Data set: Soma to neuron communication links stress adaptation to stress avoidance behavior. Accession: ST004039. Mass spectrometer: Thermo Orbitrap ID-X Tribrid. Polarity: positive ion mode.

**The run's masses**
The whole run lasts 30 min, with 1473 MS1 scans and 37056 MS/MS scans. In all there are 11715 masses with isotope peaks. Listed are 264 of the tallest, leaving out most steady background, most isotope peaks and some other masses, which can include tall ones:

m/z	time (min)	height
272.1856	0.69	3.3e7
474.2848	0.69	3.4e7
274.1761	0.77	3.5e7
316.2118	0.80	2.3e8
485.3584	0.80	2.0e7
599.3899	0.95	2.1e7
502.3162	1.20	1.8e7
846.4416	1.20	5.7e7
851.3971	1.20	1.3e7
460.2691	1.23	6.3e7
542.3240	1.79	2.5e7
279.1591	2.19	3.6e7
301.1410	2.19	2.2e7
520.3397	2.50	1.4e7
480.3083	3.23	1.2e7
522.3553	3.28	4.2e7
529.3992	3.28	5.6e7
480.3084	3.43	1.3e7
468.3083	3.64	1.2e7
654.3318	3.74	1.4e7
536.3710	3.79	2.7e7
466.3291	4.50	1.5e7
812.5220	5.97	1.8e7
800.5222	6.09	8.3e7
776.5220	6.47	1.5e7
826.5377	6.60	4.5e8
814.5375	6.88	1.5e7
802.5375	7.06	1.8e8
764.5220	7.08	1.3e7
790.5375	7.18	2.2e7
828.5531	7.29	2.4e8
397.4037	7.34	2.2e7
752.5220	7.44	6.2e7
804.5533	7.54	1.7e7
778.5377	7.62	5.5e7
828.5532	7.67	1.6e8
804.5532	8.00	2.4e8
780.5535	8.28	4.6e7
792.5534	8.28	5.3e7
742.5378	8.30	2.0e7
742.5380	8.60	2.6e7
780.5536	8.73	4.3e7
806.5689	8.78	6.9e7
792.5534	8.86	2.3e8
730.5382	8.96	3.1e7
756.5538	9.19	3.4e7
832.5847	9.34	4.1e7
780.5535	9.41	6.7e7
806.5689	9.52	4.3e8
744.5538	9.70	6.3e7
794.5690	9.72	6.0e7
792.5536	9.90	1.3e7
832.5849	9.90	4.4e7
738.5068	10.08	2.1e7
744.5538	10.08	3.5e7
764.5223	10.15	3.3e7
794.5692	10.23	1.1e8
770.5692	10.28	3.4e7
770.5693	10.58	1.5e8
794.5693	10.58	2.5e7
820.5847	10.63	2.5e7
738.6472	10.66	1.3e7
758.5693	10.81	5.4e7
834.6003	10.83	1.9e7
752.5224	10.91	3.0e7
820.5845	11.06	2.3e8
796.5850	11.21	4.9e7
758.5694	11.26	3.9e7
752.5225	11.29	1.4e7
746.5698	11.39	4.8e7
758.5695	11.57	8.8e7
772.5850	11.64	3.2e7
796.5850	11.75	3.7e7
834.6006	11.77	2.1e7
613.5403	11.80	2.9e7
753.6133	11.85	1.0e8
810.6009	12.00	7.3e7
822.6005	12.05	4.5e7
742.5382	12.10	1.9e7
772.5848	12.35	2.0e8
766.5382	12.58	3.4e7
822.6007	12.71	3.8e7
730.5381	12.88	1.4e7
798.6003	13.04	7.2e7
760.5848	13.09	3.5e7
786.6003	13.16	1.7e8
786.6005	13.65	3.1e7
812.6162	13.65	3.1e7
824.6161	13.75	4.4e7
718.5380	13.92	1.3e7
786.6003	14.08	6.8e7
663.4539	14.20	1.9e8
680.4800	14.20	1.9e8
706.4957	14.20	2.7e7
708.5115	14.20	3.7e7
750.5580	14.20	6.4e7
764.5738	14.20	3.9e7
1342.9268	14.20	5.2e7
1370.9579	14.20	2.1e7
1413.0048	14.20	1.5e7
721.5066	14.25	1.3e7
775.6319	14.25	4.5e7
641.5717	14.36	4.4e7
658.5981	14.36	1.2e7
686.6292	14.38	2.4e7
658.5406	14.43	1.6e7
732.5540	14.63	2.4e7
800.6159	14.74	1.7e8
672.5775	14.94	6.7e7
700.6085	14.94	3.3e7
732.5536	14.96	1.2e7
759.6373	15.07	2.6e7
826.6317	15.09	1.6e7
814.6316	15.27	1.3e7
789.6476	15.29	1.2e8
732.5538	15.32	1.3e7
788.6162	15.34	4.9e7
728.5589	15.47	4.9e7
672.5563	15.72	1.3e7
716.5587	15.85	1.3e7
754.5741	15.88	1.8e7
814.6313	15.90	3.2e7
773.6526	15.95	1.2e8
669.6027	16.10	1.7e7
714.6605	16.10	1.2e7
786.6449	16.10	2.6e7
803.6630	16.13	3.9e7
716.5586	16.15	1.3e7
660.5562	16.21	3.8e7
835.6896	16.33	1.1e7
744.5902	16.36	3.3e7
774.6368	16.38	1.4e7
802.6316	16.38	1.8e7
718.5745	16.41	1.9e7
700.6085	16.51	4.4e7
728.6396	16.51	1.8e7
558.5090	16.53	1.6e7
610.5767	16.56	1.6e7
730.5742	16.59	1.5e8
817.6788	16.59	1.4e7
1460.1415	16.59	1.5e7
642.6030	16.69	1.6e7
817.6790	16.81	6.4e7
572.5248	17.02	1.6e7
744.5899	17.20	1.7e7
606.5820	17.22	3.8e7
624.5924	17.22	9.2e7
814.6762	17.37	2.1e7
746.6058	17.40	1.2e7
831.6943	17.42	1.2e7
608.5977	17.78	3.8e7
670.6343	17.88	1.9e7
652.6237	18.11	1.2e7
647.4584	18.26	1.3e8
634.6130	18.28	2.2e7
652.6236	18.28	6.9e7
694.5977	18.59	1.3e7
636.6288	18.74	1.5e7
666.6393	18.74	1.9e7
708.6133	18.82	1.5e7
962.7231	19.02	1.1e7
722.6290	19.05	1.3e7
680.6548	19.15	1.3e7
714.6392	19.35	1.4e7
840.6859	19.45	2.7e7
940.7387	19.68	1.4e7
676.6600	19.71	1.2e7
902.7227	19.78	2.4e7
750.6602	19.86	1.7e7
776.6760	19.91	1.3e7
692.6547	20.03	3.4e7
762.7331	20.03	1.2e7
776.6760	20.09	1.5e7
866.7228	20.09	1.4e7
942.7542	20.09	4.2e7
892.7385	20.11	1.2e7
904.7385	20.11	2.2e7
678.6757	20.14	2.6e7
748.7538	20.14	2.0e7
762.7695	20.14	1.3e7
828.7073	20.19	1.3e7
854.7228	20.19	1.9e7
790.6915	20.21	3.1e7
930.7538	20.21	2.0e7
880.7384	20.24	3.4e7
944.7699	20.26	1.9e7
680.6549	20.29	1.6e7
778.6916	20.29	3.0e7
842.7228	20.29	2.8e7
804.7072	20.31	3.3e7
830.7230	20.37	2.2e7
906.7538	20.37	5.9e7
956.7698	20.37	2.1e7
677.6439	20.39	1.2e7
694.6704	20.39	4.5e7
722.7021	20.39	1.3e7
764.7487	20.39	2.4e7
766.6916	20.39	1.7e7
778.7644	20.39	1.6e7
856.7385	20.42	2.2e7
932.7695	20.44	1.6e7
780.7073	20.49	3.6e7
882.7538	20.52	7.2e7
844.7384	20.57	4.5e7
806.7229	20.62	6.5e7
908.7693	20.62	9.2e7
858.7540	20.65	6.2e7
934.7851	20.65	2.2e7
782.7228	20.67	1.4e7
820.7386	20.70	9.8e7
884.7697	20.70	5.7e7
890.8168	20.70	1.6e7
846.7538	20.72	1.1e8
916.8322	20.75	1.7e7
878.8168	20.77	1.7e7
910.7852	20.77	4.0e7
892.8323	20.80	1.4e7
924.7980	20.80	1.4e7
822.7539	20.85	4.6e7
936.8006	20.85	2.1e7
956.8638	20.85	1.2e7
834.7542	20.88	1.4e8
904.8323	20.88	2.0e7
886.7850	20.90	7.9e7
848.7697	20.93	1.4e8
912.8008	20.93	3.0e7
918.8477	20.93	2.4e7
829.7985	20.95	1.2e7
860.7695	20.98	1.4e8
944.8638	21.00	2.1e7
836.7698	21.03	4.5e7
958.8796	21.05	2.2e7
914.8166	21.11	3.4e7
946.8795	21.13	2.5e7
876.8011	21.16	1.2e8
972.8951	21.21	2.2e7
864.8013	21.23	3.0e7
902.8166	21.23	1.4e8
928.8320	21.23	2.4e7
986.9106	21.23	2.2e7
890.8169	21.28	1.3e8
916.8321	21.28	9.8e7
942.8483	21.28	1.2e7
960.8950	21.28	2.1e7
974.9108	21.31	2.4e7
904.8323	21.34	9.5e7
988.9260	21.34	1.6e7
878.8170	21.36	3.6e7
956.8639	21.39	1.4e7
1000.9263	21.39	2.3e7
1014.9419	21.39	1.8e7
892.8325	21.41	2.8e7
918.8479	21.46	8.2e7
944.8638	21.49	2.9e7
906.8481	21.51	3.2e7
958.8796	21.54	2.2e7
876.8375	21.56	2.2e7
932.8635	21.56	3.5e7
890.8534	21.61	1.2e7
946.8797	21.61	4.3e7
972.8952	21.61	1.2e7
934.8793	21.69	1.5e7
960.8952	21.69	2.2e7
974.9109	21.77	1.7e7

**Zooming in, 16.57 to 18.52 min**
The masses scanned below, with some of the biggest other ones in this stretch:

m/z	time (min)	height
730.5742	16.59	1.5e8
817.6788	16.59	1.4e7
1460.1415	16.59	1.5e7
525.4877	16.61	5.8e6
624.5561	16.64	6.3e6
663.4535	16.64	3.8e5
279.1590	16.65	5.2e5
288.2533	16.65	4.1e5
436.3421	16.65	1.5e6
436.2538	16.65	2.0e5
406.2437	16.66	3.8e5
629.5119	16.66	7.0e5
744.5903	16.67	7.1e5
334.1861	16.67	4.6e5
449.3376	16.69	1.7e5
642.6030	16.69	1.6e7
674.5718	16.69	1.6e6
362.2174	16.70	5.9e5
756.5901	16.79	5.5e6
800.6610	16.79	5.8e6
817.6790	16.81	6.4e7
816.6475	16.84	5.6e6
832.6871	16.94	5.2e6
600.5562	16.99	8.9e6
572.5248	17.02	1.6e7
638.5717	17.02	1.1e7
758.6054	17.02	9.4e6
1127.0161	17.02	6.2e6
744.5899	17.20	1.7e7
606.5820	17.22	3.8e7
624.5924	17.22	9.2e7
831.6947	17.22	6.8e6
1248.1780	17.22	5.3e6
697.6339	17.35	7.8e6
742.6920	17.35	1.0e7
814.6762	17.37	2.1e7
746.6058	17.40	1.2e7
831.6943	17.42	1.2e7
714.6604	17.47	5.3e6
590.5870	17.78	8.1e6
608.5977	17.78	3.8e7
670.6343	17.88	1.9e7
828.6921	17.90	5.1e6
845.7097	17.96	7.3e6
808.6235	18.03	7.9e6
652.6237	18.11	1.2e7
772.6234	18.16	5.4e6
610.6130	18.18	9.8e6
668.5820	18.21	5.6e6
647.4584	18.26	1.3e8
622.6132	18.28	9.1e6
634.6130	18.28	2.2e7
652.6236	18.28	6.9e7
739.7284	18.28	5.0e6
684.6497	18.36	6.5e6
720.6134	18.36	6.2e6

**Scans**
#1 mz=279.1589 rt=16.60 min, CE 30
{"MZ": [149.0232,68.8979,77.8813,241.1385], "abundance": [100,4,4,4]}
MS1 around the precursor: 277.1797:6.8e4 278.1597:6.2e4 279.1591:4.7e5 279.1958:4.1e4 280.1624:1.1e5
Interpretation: The ion is C16H23O4+. Likely class: Benzene and substituted derivatives.
Ranked candidates for C16H22O4 [M+H]+:
  Dibutyl phthalate, CCCCOC(=O)c1ccccc1C(=O)OCCCC: 26%
  Diisobutyl phthalate, CC(C)COC(=O)c1ccccc1C(=O)OCC(C)C: 6%
  Octyl hydrogen phthalate, CCCCCCCCOC(=O)c1ccccc1C(=O)O: 6%
  none of these: 62%
Fragment ions:
  m/z 149.0232 C8H5O3+

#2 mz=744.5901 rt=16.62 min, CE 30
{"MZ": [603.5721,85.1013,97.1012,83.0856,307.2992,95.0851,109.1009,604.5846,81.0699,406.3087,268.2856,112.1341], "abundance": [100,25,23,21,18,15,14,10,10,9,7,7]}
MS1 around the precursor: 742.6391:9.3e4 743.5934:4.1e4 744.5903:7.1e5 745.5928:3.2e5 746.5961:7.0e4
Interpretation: Ion formula probably C42H83NO7P+.
Fragment ions:
  m/z 406.3087 C28H40NO+
  m/z 307.2992 C21H39O+
  m/z 109.1009 C8H13+
  m/z 97.1012 C7H13+
  m/z 95.0851 C7H11+
  m/z 85.1013 C6H13+
  m/z 83.0856 C6H11+
  m/z 81.0699 C6H9+

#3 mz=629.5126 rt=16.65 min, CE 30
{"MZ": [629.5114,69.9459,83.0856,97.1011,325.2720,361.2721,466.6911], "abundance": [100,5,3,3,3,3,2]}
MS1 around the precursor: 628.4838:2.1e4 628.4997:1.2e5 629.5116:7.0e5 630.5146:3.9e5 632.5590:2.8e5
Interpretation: Ion formula probably C38H70NaO5+. This ion alone may not settle the call.
Fragment ions:
  m/z 629.5114 precursor
  m/z 361.2721 C23H37O3+
  m/z 97.1011 C7H13+
  m/z 83.0856 C6H11+

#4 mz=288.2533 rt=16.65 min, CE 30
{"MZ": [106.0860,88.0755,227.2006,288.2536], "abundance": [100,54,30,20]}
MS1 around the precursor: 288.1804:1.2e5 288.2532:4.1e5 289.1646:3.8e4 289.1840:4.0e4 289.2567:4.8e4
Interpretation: [M+H]+ of C16H33NO3: Lauryl diethanolamide, CCCCCCCCCCCC(=O)N(CCO)CCO, or an isomer much like it. Likely class: Fatty Acyls.
Ranked candidates for C16H33NO3 [M+H]+:
  Lauryl diethanolamide, CCCCCCCCCCCC(=O)N(CCO)CCO: 16%
  none of these: 84%
Fragment ions:
  m/z 288.2536 precursor
  m/z 227.2006 C14H27O2+ (C2H7NO lost)
  m/z 106.0860 C4H12NO2+
  m/z 88.0755 C4H10NO+

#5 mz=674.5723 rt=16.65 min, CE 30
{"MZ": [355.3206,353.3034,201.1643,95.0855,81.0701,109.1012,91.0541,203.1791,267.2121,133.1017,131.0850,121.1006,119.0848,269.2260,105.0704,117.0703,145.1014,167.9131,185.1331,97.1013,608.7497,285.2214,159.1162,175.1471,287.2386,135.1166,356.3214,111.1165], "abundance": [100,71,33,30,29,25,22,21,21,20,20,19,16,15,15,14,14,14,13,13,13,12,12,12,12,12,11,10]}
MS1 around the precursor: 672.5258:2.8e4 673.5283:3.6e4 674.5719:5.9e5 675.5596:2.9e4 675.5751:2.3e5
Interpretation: Ion formula probably C42H76NO5+.
Fragment ions:
  m/z 355.3206 C22H43O3+
  m/z 285.2214 C20H29O+
  m/z 269.2260 C20H29+
  m/z 203.1791 C15H23+
  m/z 201.1643 C15H21+
  m/z 185.1331 C14H17+
  m/z 175.1471 C13H19+
  m/z 159.1162 C12H15+
  m/z 145.1014 C11H13+
  m/z 135.1166 C10H15+
  m/z 133.1017 C10H13+
  m/z 131.0850 C10H11+
  m/z 121.1006 C9H13+
  m/z 119.0848 C9H11+
  m/z 117.0703 C9H9+
  m/z 111.1165 C8H15+
  m/z 109.1012 C8H13+
  m/z 105.0704 C8H9+
  m/z 97.1013 C7H13+
  m/z 95.0855 C7H11+
  m/z 91.0541 C7H7+
  m/z 81.0701 C6H9+

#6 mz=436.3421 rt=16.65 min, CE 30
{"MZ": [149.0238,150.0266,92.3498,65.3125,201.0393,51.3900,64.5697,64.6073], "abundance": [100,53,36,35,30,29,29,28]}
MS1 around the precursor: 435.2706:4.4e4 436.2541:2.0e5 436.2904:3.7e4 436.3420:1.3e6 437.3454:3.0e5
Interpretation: Ion formula probably C26H46NO4+. Some main peaks are unassigned, so the spectrum may be mixed.

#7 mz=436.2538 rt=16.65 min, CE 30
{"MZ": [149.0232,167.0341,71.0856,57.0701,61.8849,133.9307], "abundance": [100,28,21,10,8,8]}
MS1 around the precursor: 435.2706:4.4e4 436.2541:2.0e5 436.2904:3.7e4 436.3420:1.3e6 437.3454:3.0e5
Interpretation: Fragments with one fitting formula: 71.0856 C5H11+, 57.0701 C4H9+. The spectrum may be mixed.

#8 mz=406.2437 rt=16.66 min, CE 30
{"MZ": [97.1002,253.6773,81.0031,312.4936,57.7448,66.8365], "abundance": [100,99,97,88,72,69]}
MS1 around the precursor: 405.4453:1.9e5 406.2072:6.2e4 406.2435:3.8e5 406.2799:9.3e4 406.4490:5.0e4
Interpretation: Ion formula probably C19H36NO8+. This scan alone may not settle the call. Some main peaks are unassigned, so the spectrum may be mixed. The spectrum may be mixed.

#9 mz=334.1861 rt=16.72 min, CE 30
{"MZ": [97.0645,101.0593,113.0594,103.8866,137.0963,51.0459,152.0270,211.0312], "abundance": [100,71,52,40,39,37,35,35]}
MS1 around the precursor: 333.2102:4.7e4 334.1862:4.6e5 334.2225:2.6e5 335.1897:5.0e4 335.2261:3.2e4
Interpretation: Ion formula probably C15H28NO7+.
Fragment ions:
  m/z 137.0963 C9H13O+
  m/z 113.0594 C6H9O2+
  m/z 101.0593 C5H9O2+
  m/z 97.0645 C6H9O+

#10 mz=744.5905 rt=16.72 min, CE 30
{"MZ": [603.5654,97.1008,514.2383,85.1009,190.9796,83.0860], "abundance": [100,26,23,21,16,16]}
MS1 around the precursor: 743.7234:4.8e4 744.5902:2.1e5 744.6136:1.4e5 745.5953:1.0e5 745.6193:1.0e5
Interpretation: Ion formula probably C42H83NO7P+.

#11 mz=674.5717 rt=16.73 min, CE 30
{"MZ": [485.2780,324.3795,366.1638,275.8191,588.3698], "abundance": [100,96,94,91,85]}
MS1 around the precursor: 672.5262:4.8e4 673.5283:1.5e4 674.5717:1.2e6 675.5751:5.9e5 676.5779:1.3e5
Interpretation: Ion formula probably C42H76NO5+. This scan alone may not settle the call. Some main peaks are unassigned, so the spectrum may be mixed.

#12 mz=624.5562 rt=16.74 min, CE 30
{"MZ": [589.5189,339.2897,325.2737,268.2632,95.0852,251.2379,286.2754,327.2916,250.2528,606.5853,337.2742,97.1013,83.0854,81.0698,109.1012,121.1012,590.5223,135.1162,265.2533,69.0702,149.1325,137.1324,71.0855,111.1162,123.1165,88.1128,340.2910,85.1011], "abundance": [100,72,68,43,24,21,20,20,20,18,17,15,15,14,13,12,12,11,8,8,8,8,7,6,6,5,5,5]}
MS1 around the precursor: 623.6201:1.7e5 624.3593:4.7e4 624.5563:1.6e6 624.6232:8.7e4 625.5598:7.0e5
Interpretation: The ion is C38H74NO5+. Likely class: Glycerolipids.
Fragment ions:
  m/z 589.5189 C38H69O4+ (H2O + NH3 lost)
  m/z 339.2897 C21H39O3+
  m/z 327.2916 C23H37N+•
  m/z 325.2737 C20H37O3+
  m/z 268.2632 C17H34NO+
  m/z 250.2528 C17H32N+
  m/z 149.1325 C11H17+
  m/z 137.1324 C10H17+
  m/z 135.1162 C10H15+
  m/z 123.1165 C9H15+
  m/z 121.1012 C9H13+
  m/z 111.1162 C8H15+
  m/z 109.1012 C8H13+
  m/z 97.1013 C7H13+
  m/z 95.0852 C7H11+
  m/z 85.1011 C6H13+
  m/z 83.0854 C6H11+
  m/z 81.0698 C6H9+
  m/z 71.0855 C5H11+
  m/z 69.0702 C5H9+

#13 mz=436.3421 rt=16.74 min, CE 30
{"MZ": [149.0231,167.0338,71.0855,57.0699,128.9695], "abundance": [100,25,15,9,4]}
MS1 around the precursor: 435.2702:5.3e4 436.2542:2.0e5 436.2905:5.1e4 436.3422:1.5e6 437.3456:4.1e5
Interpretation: Ion C26H46NO4+, likely [M+NH4]+ of C26H42O4; structure open.
Ranked candidates for C26H42O4 [M+NH4]+:
  Dinonyl phthalate, CCCCCCCCCOC(=O)c1ccccc1C(=O)OCCCCCCCCC: 11%
  Octyl decyl phthalate, CCCCCCCCCCOC(=O)c1ccccc1C(=O)OCCCCCCCC: 5%
  1-O-heptyl 2-O-undecyl benzene-1,2-dicarboxylate, CCCCCCCCCCCOC(=O)c1ccccc1C(=O)OCCCCCCC: 4%
  bis(2-ethylheptyl) benzene-1,2-dicarboxylate, CCCCCC(CC)COC(=O)c1ccccc1C(=O)OCC(CC)CCCCC: 3%
  none of these: 77%
Fragment ions:
  m/z 167.0338 C8H7O4+
  m/z 149.0231 C8H5O3+
  m/z 71.0855 C5H11+
  m/z 57.0699 C4H9+

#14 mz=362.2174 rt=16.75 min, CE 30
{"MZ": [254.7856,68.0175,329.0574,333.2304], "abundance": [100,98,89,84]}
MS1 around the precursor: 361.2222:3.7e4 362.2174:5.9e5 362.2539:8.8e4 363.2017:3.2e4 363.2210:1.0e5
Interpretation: Ion formula probably C17H32NO7+. This scan alone may not settle the call. Some main peaks are unassigned, so the spectrum may be mixed.

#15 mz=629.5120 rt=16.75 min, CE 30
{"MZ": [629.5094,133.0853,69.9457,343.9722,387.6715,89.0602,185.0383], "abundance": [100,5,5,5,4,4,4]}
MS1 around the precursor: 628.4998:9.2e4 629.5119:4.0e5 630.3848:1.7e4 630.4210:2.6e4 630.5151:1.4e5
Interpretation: The ion is C38H70NaO5+. This ion alone may not settle the call.

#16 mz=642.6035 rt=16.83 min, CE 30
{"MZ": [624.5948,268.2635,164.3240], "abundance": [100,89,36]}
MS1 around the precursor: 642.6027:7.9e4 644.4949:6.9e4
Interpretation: Ion formula probably C39H80NO5+. This scan alone may not settle the call.

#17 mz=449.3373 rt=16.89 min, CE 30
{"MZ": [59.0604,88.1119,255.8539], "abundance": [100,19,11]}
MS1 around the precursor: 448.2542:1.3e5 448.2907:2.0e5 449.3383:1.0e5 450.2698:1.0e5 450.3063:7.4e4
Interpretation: Ion formula probably C26H45N2O4+. This scan alone may not settle the call. The spectrum may be mixed.
Fragment ions:
  m/z 88.1119 C5H14N+
  m/z 59.0604 C2H7N2+

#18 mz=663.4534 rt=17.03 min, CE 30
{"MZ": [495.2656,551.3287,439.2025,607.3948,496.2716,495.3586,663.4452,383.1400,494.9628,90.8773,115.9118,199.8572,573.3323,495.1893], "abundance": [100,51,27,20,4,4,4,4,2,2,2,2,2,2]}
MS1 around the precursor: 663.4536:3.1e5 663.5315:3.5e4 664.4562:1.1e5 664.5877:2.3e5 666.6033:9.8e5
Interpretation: [M+H]+, C42H63O4P, CC(C)(C)c1ccc(OP(=O)(Oc2ccc(C(C)(C)C)cc2C(C)(C)C)Oc2ccc(C(C)(C)C)cc2C(C)(C)C)c(C(C)(C)C)c1, Tris(2,4-di-tert-butylphenyl)phosphate [level 2].
Fragment ions:
  m/z 663.4452 precursor
  m/z 551.3287 C34H48O4P+
  m/z 495.2656 C30H40O4P+
  m/z 439.2025 C26H32O4P+
  m/z 383.1400 C22H24O4P+

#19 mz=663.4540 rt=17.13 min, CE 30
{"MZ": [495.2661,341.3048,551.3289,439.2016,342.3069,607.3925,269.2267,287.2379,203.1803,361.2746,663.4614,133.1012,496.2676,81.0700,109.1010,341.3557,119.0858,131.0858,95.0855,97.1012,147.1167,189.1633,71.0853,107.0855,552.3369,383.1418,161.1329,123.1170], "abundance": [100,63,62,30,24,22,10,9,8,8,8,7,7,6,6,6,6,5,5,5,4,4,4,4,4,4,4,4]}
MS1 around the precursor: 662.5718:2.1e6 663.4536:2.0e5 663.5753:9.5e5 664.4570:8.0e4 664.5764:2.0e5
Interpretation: Likely Tris(2,4-di-tert-butylphenyl)phosphate, CC(C)(C)c1ccc(OP(=O)(Oc2ccc(C(C)(C)C)cc2C(C)(C)C)Oc2ccc(C(C)(C)C)cc2C(C)(C)C)c(C(C)(C)C)c1 or a close isomer (C42H63O4P, [M+H]+). The spectrum may be mixed.
Ranked candidates for C42H63O4P [M+H]+:
  Tris(2,4-di-tert-butylphenyl)phosphate, CC(C)(C)c1ccc(OP(=O)(Oc2ccc(C(C)(C)C)cc2C(C)(C)C)Oc2ccc(C(C)(C)C)cc2C(C)(C)C)c(C(C)(C)C)c1: 50%
  tris(3,5-ditert-butylphenyl) phosphate, CC(C)(C)c1cc(OP(=O)(Oc2cc(C(C)(C)C)cc(C(C)(C)C)c2)Oc2cc(C(C)(C)C)cc(C(C)(C)C)c2)cc(C(C)(C)C)c1: 11%
  tris(2,5-ditert-butylphenyl) phosphate, CC(C)(C)c1ccc(C(C)(C)C)c(OP(=O)(Oc2cc(C(C)(C)C)ccc2C(C)(C)C)Oc2cc(C(C)(C)C)ccc2C(C)(C)C)c1: 6%
  none of these: 33%
Fragment ions:
  m/z 551.3289 C34H48O4P+
  m/z 495.2661 C30H40O4P+
  m/z 439.2016 C26H32O4P+
  m/z 269.2267 C20H29+
  m/z 189.1633 C14H21+
  m/z 147.1167 C11H15+
  m/z 133.1012 C10H13+
  m/z 131.0858 C10H11+
  m/z 119.0858 C9H11+
  m/z 109.1010 C8H13+
  m/z 97.1012 C7H13+
  m/z 95.0855 C7H11+
  m/z 81.0700 C6H9+
  m/z 71.0853 C5H11+

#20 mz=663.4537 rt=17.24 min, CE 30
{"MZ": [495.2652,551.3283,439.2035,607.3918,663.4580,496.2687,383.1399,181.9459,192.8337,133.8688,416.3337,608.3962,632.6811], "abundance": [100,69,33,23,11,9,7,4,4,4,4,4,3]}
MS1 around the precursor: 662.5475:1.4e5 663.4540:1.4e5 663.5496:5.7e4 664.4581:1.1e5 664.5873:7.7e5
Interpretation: [M+H]+ of Tris(2,4-di-tert-butylphenyl)phosphate (C42H63O4P); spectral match. CC(C)(C)c1ccc(OP(=O)(Oc2ccc(C(C)(C)C)cc2C(C)(C)C)Oc2ccc(C(C)(C)C)cc2C(C)(C)C)c(C(C)(C)C)c1.
Fragment ions:
  m/z 663.4580 precursor
  m/z 607.3918 C38H56O4P+ (C4H8 lost)
  m/z 551.3283 C34H48O4P+
  m/z 495.2652 C30H40O4P+
  m/z 439.2035 C26H32O4P+
  m/z 383.1399 C22H24O4P+

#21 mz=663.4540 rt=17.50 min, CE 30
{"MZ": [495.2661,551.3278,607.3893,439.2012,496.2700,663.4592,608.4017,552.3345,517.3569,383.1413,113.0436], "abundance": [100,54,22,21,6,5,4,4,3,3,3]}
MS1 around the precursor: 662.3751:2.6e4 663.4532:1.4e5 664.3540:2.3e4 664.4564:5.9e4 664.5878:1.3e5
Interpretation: Tris(2,4-di-tert-butylphenyl)phosphate, C42H63O4P, [M+H]+, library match (level 2). SMILES CC(C)(C)c1ccc(OP(=O)(Oc2ccc(C(C)(C)C)cc2C(C)(C)C)Oc2ccc(C(C)(C)C)cc2C(C)(C)C)c(C(C)(C)C)c1.
Fragment ions:
  m/z 663.4592 precursor
  m/z 607.3893 C38H56O4P+ (C4H8 lost)
  m/z 551.3278 C34H48O4P+
  m/z 495.2661 C30H40O4P+

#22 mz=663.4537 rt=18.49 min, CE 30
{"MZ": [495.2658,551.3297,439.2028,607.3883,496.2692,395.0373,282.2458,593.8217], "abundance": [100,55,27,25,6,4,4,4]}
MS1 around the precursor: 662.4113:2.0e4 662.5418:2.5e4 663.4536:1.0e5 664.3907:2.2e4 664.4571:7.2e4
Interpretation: [M+H]+ of C42H63O4P, probably Tris(2,4-di-tert-butylphenyl)phosphate, CC(C)(C)c1ccc(OP(=O)(Oc2ccc(C(C)(C)C)cc2C(C)(C)C)Oc2ccc(C(C)(C)C)cc2C(C)(C)C)c(C(C)(C)C)c1. Likely class: Organic phosphoric acids and derivatives.
Ranked candidates for C42H63O4P [M+H]+:
  Tris(2,4-di-tert-butylphenyl)phosphate, CC(C)(C)c1ccc(OP(=O)(Oc2ccc(C(C)(C)C)cc2C(C)(C)C)Oc2ccc(C(C)(C)C)cc2C(C)(C)C)c(C(C)(C)C)c1: 80%
  tris(3,5-ditert-butylphenyl) phosphate, CC(C)(C)c1cc(OP(=O)(Oc2cc(C(C)(C)C)cc(C(C)(C)C)c2)Oc2cc(C(C)(C)C)cc(C(C)(C)C)c2)cc(C(C)(C)C)c1: 4%
  none of these: 16%
Fragment ions:
  m/z 607.3883 C38H56O4P+ (C4H8 lost)
  m/z 495.2658 C30H40O4P+
  m/z 439.2028 C26H32O4P+

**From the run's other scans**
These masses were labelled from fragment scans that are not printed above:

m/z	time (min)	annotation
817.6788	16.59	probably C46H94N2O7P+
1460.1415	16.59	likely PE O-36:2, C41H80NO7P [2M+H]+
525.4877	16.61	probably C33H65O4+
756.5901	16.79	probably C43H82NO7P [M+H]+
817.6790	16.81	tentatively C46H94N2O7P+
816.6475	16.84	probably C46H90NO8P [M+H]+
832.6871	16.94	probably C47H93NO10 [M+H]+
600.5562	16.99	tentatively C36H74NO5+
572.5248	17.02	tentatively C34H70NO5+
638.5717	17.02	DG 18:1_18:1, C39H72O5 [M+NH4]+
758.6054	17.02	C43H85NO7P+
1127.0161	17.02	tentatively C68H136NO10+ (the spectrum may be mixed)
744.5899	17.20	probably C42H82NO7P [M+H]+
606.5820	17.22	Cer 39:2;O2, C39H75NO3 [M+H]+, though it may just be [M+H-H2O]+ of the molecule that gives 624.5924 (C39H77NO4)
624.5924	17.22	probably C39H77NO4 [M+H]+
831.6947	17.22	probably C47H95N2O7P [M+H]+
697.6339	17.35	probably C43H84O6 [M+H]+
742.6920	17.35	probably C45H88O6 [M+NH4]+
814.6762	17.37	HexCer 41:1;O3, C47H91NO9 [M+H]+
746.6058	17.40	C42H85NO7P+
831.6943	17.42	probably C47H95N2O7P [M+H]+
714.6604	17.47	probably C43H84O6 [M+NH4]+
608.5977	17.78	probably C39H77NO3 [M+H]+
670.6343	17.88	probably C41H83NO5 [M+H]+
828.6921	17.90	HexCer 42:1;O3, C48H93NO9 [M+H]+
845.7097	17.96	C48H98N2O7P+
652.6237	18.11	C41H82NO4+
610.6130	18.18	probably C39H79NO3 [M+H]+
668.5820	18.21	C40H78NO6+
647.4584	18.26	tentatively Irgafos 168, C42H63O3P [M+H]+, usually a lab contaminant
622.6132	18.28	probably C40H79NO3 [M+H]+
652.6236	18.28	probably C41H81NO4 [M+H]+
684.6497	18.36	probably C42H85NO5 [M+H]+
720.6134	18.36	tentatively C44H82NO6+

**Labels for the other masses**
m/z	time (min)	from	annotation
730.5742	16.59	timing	probably [M+H]+ of the molecule that gives 1460.1415 (likely PE O-36:2)
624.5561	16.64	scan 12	C38H74NO5+
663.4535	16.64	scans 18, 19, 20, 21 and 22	putatively Tris(2,4-di-tert-butylphenyl)phosphate, C42H63O4P [M+H]+, usually a lab contaminant
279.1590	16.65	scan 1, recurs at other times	C16H23O4+ (perhaps background, or a peak's tail)
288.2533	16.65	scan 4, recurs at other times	Lauryl diethanolamide or an isomer, C16H33NO3 [M+H]+, usually a lab contaminant (perhaps background, or a peak's tail)
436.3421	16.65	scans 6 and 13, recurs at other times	probably C26H42O4 [M+NH4]+ (perhaps background, or a peak's tail)
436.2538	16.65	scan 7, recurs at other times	unassigned (perhaps background, or a peak's tail)
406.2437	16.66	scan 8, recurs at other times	tentatively C19H36NO8+ (the spectrum may be mixed) (perhaps background, or a peak's tail)
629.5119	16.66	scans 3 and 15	tentatively C38H70NaO5+
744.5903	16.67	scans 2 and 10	tentatively C42H83NO7P+
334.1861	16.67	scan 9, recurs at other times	tentatively C15H28NO7+ (perhaps background, or a peak's tail)
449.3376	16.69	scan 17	tentatively C26H45N2O4+ (the spectrum may be mixed)
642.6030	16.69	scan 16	tentatively C39H80NO5+
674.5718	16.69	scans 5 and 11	tentatively C42H76NO5+
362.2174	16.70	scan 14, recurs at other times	tentatively C17H32NO7+ (the spectrum may be mixed) (perhaps background, or a peak's tail)
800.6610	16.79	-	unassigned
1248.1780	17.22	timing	probably [2M+H]+ of the molecule that gives 624.5924 (C39H77NO4)
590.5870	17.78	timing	probably [M+H-H2O]+ of the molecule that gives 608.5977 (C39H77NO3)
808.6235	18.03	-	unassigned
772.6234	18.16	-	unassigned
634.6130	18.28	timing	probably [M+H-H2O]+ of the molecule that gives 652.6236 (C41H81NO4)
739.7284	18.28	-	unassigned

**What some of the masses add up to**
- At 16.59 min, 2 masses probably come from one molecule, likely PE O-36:2 (C41H80NO7P): 1460.1415 [2M+H]+ and 730.5742 [M+H]+.
- At 17.22 min, 2 masses probably come from one molecule, C39H77NO4: 624.5924 [M+H]+ and 1248.1780 [2M+H]+.
- At 17.78 min, 2 masses probably come from one molecule, C39H77NO3: 608.5977 [M+H]+ and 590.5870 [M+H-H2O]+.
- At 18.28 min, 2 masses probably come from one molecule, C41H81NO4: 652.6236 [M+H]+ and 634.6130 [M+H-H2O]+.